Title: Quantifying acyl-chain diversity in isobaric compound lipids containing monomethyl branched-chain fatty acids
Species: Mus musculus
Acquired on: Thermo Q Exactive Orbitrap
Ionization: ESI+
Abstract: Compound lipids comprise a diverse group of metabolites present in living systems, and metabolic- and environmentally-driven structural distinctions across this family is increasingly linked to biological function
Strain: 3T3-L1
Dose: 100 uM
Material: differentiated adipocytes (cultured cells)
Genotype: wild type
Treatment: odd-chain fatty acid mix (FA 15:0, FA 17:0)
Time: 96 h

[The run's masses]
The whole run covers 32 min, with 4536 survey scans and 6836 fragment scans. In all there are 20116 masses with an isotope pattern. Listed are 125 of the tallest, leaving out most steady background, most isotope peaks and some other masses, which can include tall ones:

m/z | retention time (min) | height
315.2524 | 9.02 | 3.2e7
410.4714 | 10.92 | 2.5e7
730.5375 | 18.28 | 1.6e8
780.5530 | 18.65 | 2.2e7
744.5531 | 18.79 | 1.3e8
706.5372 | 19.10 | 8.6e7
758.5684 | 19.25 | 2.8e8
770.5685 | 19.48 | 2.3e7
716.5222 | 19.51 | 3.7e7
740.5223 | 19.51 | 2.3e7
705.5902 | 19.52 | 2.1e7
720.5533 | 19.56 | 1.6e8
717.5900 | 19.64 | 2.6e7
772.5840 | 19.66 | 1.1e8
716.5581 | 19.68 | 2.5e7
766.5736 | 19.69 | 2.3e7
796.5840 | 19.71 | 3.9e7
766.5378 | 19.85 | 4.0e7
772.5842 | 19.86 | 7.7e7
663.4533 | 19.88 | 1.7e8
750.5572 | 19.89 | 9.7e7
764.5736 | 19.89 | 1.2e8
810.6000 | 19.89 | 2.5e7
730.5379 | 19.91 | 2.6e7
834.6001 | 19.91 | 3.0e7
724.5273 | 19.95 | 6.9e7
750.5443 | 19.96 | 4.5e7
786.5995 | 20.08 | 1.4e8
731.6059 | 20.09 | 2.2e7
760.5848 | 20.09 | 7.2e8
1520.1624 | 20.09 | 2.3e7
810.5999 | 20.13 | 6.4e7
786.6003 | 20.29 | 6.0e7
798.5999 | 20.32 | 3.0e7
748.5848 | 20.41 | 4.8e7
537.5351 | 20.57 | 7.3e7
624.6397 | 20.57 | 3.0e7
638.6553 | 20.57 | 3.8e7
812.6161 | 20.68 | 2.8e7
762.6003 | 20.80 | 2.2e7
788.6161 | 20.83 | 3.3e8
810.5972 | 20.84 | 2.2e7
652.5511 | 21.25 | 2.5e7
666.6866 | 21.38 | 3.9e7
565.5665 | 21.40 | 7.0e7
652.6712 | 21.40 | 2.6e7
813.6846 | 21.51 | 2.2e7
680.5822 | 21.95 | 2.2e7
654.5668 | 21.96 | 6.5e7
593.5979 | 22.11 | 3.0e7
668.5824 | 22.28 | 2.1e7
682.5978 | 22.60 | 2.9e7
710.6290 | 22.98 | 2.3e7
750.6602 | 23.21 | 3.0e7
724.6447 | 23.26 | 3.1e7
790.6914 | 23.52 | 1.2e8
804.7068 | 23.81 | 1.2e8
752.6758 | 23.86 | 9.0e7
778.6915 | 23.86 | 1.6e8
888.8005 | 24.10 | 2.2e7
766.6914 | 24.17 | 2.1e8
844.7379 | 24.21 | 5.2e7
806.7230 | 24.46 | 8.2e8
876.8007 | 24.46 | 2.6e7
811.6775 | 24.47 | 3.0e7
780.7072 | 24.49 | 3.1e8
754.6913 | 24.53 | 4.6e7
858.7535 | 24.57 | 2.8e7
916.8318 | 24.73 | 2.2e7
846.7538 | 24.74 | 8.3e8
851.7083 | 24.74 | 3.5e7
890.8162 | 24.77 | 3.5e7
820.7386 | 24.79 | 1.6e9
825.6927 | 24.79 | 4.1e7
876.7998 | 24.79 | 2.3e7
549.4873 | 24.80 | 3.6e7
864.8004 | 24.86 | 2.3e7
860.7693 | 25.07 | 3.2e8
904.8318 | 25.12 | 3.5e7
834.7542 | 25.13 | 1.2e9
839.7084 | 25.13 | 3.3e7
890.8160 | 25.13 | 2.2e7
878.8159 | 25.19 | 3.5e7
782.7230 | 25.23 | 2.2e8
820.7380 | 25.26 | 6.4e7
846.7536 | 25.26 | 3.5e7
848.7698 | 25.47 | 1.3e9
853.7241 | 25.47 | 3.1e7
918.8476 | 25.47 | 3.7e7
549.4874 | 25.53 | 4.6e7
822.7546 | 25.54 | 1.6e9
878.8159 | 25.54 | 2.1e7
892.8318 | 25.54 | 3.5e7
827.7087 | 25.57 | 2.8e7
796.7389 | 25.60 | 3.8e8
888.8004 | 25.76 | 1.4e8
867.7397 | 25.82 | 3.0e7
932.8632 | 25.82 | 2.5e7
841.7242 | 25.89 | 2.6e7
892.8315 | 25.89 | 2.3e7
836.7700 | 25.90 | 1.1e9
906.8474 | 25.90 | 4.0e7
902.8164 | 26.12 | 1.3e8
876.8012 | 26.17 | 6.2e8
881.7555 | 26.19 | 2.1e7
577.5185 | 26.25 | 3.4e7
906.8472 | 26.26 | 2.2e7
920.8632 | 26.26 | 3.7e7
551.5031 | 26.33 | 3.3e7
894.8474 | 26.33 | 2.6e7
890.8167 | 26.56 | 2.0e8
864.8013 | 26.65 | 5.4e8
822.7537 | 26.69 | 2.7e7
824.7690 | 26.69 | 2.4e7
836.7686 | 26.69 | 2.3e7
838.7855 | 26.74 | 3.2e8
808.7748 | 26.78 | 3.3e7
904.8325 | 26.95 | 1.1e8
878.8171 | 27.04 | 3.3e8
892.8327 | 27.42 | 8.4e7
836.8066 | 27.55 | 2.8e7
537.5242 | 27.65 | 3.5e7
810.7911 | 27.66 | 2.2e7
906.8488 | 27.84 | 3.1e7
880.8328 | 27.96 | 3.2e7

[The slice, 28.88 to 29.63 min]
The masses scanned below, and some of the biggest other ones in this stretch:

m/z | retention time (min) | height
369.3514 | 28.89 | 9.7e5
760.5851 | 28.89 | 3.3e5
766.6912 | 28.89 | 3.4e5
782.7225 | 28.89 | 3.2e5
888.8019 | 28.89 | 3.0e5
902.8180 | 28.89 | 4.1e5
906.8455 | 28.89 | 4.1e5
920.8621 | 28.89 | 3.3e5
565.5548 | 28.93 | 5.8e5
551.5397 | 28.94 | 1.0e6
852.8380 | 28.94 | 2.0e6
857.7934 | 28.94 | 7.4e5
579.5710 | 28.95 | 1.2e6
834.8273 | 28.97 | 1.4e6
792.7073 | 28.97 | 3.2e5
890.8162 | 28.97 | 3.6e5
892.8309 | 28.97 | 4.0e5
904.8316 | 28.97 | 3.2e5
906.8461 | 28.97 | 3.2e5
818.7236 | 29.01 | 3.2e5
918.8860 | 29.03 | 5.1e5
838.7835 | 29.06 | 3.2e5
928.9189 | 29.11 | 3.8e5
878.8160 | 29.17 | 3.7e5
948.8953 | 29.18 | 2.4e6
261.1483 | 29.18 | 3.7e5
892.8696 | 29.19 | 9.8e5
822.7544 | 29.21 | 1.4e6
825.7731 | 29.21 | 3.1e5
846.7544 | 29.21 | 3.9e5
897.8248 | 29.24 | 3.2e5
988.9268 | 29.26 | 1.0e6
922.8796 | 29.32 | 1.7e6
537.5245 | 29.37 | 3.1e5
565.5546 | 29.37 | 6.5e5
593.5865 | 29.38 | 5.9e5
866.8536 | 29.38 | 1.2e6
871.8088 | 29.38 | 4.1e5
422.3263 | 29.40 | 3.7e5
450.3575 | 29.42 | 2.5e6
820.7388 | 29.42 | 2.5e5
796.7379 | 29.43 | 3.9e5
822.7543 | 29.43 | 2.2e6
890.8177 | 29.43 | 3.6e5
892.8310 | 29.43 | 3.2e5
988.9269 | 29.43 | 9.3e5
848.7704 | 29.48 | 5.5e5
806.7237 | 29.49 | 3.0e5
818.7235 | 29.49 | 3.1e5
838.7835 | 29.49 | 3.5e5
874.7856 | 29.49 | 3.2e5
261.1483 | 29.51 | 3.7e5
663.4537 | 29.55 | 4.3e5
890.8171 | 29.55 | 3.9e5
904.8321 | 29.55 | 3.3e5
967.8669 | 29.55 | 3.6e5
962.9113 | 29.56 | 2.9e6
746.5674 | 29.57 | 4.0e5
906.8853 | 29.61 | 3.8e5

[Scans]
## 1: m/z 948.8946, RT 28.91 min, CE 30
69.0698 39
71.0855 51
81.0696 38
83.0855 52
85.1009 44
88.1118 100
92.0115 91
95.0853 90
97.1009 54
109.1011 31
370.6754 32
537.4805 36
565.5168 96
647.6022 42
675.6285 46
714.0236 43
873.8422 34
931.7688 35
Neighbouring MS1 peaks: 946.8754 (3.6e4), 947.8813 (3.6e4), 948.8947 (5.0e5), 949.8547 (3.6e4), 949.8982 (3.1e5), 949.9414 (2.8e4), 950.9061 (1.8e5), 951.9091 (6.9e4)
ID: Ion formula C60H118NO6+; adduct and structure open. Estimated probability 0.99. Class: Glycerolipids.
Assigned peaks:
  675.6285 C44H83O4+
  565.5168 C36H69O4+
  109.1011 C8H13+
  97.1009 C7H13+
  95.0853 C7H11+
  85.1009 C6H13+
  83.0855 C6H11+
  81.0696 C6H9+
  71.0855 C5H11+
  69.0698 C5H9+

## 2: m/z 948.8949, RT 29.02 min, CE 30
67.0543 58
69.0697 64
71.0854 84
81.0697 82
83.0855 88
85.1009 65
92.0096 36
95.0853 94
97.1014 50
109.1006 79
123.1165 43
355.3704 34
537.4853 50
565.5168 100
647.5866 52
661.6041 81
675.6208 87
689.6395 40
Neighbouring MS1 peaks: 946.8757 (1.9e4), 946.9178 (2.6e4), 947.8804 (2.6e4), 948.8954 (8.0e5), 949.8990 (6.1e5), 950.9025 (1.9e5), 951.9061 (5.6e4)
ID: Ion formula C60H118NO6+; adduct and structure open. Estimated probability 0.99. Class: Glycerolipids.
Assigned peaks:
  565.5168 C36H69O4+
  537.4853 C34H65O4+
  123.1165 C9H15+
  109.1006 C8H13+
  97.1014 C7H13+
  95.0853 C7H11+
  85.1009 C6H13+
  83.0855 C6H11+
  81.0697 C6H9+
  71.0854 C5H11+
  69.0697 C5H9+
  67.0543 C5H7+

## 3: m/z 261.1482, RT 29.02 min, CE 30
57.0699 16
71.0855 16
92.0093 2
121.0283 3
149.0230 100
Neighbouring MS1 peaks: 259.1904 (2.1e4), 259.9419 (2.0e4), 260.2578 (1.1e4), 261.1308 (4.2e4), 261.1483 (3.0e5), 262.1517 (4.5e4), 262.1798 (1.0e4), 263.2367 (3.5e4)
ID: Ion formula C16H21O3+; adduct and structure open. Estimated probability 1.00. Class: Benzene and substituted derivatives.
Assigned peaks:
  149.0230 C8H5O3+
  71.0855 C5H11+
  57.0699 C4H9+

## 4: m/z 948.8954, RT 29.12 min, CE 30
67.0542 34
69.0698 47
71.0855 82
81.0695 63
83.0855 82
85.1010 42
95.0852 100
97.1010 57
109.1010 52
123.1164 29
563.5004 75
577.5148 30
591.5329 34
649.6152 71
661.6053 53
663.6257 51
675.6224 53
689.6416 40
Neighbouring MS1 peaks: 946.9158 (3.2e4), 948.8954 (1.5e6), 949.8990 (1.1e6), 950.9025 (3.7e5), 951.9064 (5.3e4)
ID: Ion formula C60H118NO6+; adduct and structure open. Estimated probability 0.99. Class: Glycerolipids.
Assigned peaks:
  689.6416 C45H85O4+
  663.6257 C43H83O4+
  591.5329 C38H71O4+
  563.5004 C36H67O4+
  123.1164 C9H15+
  109.1010 C8H13+
  97.1010 C7H13+
  95.0852 C7H11+
  85.1010 C6H13+
  83.0855 C6H11+
  81.0695 C6H9+
  71.0855 C5H11+
  69.0698 C5H9+
  67.0542 C5H7+

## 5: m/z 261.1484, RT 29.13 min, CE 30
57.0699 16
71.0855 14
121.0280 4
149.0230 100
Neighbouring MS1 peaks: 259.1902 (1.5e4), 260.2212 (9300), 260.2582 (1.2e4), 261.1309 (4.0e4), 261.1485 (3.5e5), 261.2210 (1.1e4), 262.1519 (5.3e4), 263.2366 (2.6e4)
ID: Ion formula C16H21O3+; adduct and structure open. Estimated probability 1.00. Class: Benzene and substituted derivatives.
Assigned peaks:
  149.0230 C8H5O3+
  121.0280 C7H5O2+
  71.0855 C5H11+
  57.0699 C4H9+

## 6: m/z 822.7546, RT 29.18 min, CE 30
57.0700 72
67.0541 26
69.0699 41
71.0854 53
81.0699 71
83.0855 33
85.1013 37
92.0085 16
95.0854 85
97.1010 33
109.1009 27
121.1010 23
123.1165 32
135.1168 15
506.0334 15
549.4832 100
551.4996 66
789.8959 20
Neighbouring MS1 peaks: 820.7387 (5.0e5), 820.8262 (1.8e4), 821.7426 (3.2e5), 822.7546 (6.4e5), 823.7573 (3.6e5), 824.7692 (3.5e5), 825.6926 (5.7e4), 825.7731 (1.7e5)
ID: triacylglycerol; TG 48:1; C51H96O6; [M+NH4]+. Sum composition; the individual chains are not resolved.
Assigned peaks:
  135.1168 C10H15+
  123.1165 C9H15+
  121.1010 C9H13+
  109.1009 C8H13+
  97.1010 C7H13+
  95.0854 C7H11+
  85.1013 C6H13+
  83.0855 C6H11+
  81.0699 C6H9+
  71.0854 C5H11+
  69.0699 C5H9+
  67.0541 C5H7+
  57.0700 C4H9+

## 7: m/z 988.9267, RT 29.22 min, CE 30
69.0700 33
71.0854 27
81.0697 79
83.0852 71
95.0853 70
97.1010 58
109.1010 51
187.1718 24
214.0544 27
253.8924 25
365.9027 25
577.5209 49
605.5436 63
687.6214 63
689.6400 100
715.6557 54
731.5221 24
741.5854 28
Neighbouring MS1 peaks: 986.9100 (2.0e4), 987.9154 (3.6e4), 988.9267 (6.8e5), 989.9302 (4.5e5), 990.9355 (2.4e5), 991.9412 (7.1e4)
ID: Level 3: TG 60:2 | C63H118O6 | [M+NH4]+.
Assigned peaks:
  109.1010 C8H13+
  97.1010 C7H13+
  95.0853 C7H11+
  83.0852 C6H11+
  81.0697 C6H9+
  71.0854 C5H11+
  69.0700 C5H9+

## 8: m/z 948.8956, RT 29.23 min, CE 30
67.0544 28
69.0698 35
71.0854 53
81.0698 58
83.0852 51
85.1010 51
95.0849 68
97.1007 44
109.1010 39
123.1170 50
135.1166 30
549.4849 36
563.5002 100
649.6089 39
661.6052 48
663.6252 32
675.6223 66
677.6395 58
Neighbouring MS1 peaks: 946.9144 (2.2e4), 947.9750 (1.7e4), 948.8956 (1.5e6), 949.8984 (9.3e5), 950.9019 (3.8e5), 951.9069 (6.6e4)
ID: Ion formula C60H118NO6+; adduct and structure open. Estimated probability 0.99. Class: Glycerolipids.
Assigned peaks:
  663.6252 C43H83O4+
  563.5002 C36H67O4+
  549.4849 C35H65O4+
  135.1166 C10H15+
  123.1170 C9H15+
  109.1010 C8H13+
  97.1007 C7H13+
  95.0849 C7H11+
  85.1010 C6H13+
  83.0852 C6H11+
  81.0698 C6H9+
  71.0854 C5H11+
  69.0698 C5H9+
  67.0544 C5H7+

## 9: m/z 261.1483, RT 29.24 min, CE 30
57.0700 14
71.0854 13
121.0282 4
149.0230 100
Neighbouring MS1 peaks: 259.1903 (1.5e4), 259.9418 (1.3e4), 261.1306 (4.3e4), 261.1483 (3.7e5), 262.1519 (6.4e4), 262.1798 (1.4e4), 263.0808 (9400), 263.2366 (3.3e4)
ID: Ion formula C16H21O3+; adduct and structure open. Estimated probability 1.00. Class: Benzene and substituted derivatives.
Assigned peaks:
  149.0230 C8H5O3+
  71.0854 C5H11+
  57.0700 C4H9+

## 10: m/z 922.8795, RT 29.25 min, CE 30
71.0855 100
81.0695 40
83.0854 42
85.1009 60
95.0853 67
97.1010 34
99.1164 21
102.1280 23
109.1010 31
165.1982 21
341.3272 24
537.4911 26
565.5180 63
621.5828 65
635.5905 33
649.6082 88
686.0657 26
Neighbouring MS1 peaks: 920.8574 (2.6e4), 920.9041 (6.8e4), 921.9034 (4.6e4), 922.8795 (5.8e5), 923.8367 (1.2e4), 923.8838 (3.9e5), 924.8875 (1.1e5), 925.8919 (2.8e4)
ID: Ion formula C58H116NO6+; adduct and structure open. Estimated probability 0.99. Class: Glycerolipids.
Assigned peaks:
  565.5180 C36H69O4+
  109.1010 C8H13+
  99.1164 C7H15+
  97.1010 C7H13+
  95.0853 C7H11+
  85.1009 C6H13+
  83.0854 C6H11+
  81.0695 C6H9+
  71.0855 C5H11+

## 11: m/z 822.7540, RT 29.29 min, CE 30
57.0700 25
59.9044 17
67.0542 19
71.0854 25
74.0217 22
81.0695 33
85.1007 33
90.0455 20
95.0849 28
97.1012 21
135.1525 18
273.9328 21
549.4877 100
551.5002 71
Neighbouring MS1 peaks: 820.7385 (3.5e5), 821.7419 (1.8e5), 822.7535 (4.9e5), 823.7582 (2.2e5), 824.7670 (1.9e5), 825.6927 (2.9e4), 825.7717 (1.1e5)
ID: Ion formula C51H100NO6+; adduct and structure open. Estimated probability 1.00. Class: Glycerolipids.
Assigned peaks:
  551.5002 C35H67O4+
  549.4877 C35H65O4+
  97.1012 C7H13+
  95.0849 C7H11+
  90.0455 C7H6+•
  85.1007 C6H13+
  81.0695 C6H9+
  71.0854 C5H11+
  67.0542 C5H7+
  57.0700 C4H9+

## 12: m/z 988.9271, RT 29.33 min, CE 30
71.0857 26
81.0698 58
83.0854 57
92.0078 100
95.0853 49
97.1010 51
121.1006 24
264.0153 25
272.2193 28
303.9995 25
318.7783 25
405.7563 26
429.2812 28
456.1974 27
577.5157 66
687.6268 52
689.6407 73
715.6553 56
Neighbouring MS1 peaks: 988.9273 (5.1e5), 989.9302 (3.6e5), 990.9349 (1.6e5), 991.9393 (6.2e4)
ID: Lipid: TG 60:2 (C63H118O6, [M+NH4]+).
Assigned peaks:
  689.6407 C45H85O4+
  687.6268 C45H83O4+
  577.5157 C37H69O4+
  121.1006 C9H13+
  97.1010 C7H13+
  95.0853 C7H11+
  83.0854 C6H11+
  81.0698 C6H9+
  71.0857 C5H11+

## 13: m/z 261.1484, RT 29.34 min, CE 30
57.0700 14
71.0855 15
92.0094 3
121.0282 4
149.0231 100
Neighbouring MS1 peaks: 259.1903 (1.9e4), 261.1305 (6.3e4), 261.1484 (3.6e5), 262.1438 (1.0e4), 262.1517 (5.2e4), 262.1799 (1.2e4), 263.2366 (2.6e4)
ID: Ion formula C16H21O3+; adduct and structure open. Estimated probability 1.00. Class: Benzene and substituted derivatives.
Assigned peaks:
  149.0231 C8H5O3+
  71.0855 C5H11+
  57.0700 C4H9+

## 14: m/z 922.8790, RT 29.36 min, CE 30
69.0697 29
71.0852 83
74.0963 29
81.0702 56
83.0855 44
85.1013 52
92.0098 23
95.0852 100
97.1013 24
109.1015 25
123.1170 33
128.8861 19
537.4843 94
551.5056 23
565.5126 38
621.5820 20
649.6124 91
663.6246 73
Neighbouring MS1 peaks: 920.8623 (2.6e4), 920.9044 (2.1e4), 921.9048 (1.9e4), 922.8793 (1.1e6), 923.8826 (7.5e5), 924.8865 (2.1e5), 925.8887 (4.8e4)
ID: Ion formula C58H116NO6+; adduct and structure open. Estimated probability 0.99. Class: Glycerolipids.
Assigned peaks:
  649.6124 C42H81O4+
  621.5820 C40H77O4+
  123.1170 C9H15+
  109.1015 C8H13+
  97.1013 C7H13+
  95.0852 C7H11+
  85.1013 C6H13+
  83.0855 C6H11+
  81.0702 C6H9+
  71.0852 C5H11+
  69.0697 C5H9+

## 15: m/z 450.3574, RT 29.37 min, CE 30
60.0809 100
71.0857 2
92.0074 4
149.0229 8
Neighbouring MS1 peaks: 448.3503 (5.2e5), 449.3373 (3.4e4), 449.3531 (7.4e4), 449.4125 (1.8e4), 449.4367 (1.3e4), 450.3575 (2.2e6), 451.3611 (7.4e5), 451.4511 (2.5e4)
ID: Ion formula C27H48NO4+; adduct and structure open. Estimated probability 0.97.
Assigned peaks:
  149.0229 C8H5O3+
  60.0809 C3H10N+

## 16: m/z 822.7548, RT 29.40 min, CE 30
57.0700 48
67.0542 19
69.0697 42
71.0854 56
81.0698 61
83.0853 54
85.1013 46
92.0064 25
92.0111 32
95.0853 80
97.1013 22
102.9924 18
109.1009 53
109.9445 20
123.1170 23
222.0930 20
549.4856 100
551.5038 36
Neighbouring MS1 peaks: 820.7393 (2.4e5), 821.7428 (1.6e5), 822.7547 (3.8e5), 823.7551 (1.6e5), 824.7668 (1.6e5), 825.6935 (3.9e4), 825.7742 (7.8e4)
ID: triacylglycerol; TG 48:1; C51H96O6; [M+NH4]+.
Assigned peaks:
  551.5038 C35H67O4+
  549.4856 C35H65O4+
  123.1170 C9H15+
  109.1009 C8H13+
  97.1013 C7H13+
  95.0853 C7H11+
  85.1013 C6H13+
  83.0853 C6H11+
  81.0698 C6H9+
  71.0854 C5H11+
  69.0697 C5H9+
  67.0542 C5H7+
  57.0700 C4H9+

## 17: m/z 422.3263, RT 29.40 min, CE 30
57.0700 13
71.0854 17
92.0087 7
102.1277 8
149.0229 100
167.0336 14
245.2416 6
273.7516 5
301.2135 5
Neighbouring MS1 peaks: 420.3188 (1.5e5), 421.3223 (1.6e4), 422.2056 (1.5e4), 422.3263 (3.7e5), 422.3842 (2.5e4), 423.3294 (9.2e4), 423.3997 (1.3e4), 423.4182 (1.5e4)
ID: Ion C25H44NO4+, likely [M+NH4]+ of C25H40O4; structure open. Estimated probability 0.93. Class: Benzene and substituted derivatives.
Assigned peaks:
  167.0336 C8H7O4+
  149.0229 C8H5O3+
  71.0854 C5H11+
  57.0700 C4H9+

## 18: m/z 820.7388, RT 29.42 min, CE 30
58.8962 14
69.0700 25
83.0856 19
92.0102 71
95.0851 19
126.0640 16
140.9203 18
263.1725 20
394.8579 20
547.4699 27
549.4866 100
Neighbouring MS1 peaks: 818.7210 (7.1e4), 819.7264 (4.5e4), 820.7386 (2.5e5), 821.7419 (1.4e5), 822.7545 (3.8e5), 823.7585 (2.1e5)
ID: Ion formula C51H98NO6+; adduct and structure open. Estimated probability 0.98. Class: Glycerolipids.
Assigned peaks:
  549.4866 C35H65O4+
  547.4699 C35H63O4+
  95.0851 C7H11+
  83.0856 C6H11+
  69.0700 C5H9+

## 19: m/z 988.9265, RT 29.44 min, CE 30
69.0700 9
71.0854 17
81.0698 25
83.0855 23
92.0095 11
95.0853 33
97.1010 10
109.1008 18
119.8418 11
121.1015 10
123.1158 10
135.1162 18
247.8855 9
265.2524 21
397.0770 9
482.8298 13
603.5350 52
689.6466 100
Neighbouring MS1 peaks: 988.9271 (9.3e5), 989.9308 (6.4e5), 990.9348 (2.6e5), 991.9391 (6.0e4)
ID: Level 3: TG 60:2 | C63H118O6 | [M+NH4]+.
Assigned peaks:
  603.5350 C39H71O4+
  265.2524 C18H33O+
  135.1162 C10H15+
  123.1158 C9H15+
  121.1015 C9H13+
  109.1008 C8H13+
  97.1010 C7H13+
  95.0853 C7H11+
  83.0855 C6H11+
  81.0698 C6H9+
  71.0854 C5H11+
  69.0700 C5H9+

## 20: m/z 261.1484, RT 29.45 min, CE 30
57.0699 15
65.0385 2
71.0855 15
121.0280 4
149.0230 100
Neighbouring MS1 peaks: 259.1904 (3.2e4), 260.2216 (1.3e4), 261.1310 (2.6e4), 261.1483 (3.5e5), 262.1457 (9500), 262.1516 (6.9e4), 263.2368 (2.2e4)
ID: Ion formula C16H21O3+; adduct and structure open. Estimated probability 1.00. Class: Benzene and substituted derivatives.
Assigned peaks:
  149.0230 C8H5O3+
  71.0855 C5H11+
  57.0699 C4H9+

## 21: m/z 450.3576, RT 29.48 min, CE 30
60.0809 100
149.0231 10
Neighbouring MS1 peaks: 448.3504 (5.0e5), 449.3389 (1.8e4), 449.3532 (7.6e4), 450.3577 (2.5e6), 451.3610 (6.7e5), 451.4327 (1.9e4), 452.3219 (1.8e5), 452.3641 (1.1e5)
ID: Ion formula probably C27H48NO4+. Estimated probability 0.56.
Assigned peaks:
  149.0231 C8H5O3+
  60.0809 C3H10N+

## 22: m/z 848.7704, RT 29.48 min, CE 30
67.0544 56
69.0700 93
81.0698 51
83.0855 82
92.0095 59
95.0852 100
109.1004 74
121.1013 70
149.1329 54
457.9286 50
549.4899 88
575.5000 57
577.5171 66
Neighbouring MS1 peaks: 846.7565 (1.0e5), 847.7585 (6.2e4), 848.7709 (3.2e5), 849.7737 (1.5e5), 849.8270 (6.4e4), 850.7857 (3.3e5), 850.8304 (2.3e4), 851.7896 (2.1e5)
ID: [M+NH4]+ of TG 50:2, C53H98O6 (rule-based lipid annotation).
Assigned peaks:
  577.5171 C37H69O4+
  149.1329 C11H17+
  121.1013 C9H13+
  109.1004 C8H13+
  95.0852 C7H11+
  83.0855 C6H11+
  81.0698 C6H9+
  69.0700 C5H9+
  67.0544 C5H7+

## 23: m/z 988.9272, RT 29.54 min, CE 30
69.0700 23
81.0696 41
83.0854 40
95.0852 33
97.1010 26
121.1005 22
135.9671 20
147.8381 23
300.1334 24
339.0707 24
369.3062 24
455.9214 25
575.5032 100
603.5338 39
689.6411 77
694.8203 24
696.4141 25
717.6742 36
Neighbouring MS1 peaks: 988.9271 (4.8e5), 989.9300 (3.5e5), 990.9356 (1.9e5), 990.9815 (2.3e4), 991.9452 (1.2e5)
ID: triacylglycerol; TG 60:2; C63H118O6; [M+NH4]+. Sum composition; the individual chains are not resolved.
Assigned peaks:
  717.6742 C47H89O4+
  689.6411 C45H85O4+
  603.5338 C39H71O4+
  575.5032 C37H67O4+
  121.1005 C9H13+
  97.1010 C7H13+
  95.0852 C7H11+
  83.0854 C6H11+
  81.0696 C6H9+
  69.0700 C5H9+

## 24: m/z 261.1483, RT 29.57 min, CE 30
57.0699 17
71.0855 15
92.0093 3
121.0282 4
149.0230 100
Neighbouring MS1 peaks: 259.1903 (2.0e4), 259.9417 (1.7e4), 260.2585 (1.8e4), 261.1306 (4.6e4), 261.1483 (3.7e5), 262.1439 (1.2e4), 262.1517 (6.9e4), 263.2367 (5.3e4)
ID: Ion formula C16H21O3+; adduct and structure open. Estimated probability 1.00. Class: Benzene and substituted derivatives.
Assigned peaks:
  149.0230 C8H5O3+
  71.0855 C5H11+
  57.0699 C4H9+

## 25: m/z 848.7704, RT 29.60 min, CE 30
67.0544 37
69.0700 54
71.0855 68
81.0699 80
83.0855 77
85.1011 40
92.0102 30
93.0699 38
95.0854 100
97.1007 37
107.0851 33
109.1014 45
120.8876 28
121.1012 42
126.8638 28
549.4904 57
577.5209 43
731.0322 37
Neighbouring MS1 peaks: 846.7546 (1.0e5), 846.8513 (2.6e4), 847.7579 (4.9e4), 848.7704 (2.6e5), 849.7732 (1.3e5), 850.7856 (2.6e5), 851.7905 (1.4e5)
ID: Ion C53H102NO6+, likely [M+NH4]+ of C53H98O6; structure open. Estimated probability 0.96. Class: Glycerolipids.
Assigned peaks:
  121.1012 C9H13+
  109.1014 C8H13+
  107.0851 C8H11+
  97.1007 C7H13+
  95.0854 C7H11+
  93.0699 C7H9+
  85.1011 C6H13+
  83.0855 C6H11+
  81.0699 C6H9+
  71.0855 C5H11+
  69.0700 C5H9+
  67.0544 C5H7+

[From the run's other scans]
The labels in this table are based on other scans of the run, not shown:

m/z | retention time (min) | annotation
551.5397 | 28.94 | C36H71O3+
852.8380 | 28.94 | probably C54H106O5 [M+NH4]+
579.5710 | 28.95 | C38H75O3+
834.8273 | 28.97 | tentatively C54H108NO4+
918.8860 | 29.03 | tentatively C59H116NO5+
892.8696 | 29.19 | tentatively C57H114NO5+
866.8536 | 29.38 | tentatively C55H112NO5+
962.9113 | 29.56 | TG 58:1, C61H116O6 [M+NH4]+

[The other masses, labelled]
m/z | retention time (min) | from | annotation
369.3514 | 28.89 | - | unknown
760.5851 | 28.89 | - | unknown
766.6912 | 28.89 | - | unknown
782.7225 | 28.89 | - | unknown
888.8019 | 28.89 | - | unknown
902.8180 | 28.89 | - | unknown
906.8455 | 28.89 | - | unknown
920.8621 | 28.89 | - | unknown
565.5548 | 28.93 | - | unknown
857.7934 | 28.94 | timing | probably [M+Na]+ of the molecule that gives 852.8380 (C54H106O5)
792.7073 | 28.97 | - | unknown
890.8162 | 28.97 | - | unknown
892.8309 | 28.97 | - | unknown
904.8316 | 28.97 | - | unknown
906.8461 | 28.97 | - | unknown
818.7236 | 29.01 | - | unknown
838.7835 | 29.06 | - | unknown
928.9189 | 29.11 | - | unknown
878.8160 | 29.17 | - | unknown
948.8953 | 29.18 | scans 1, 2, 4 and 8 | C60H118NO6+
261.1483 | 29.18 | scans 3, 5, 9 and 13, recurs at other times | C16H21O3+ (perhaps background, or a peak's tail)
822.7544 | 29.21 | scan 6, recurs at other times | TG 48:1, C51H96O6 [M+NH4]+ (perhaps background, or a peak's tail)
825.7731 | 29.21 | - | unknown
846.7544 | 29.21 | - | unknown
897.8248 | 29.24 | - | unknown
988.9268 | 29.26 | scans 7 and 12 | TG 60:2, C63H118O6 [M+NH4]+
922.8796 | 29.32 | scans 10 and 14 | C58H116NO6+
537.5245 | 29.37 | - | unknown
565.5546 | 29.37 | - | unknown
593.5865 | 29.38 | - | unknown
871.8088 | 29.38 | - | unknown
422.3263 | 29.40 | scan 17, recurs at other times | probably C25H40O4 [M+NH4]+ (perhaps background, or a peak's tail)
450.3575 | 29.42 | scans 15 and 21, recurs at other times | C27H48NO4+ (perhaps background, or a peak's tail)
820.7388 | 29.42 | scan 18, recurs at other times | C51H98NO6+ (perhaps background, or a peak's tail)
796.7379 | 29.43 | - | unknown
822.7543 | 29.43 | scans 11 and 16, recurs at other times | TG 48:1, C51H96O6 [M+NH4]+ (perhaps background, or a peak's tail)
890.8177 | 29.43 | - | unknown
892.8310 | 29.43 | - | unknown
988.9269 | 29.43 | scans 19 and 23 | TG 60:2, C63H118O6 [M+NH4]+
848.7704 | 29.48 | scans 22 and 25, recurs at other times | TG 50:2, C53H98O6 [M+NH4]+ (perhaps background, or a peak's tail)
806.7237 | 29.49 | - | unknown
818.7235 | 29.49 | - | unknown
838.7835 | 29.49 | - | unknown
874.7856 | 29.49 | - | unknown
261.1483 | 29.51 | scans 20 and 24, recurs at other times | C16H21O3+ (perhaps background, or a peak's tail)
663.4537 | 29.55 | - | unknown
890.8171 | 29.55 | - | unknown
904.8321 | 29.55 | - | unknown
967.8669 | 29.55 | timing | probably [M+Na]+ of the molecule that gives 962.9113 (TG 58:1)
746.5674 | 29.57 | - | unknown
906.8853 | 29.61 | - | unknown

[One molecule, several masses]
- At 28.94 min, 2 masses probably come from one molecule, C54H106O5: 852.8380 [M+NH4]+ and 857.7934 [M+Na]+.
- At 29.56 min, 2 masses probably come from one molecule, TG 58:1 (C61H116O6): 962.9113 [M+NH4]+ and 967.8669 [M+Na]+.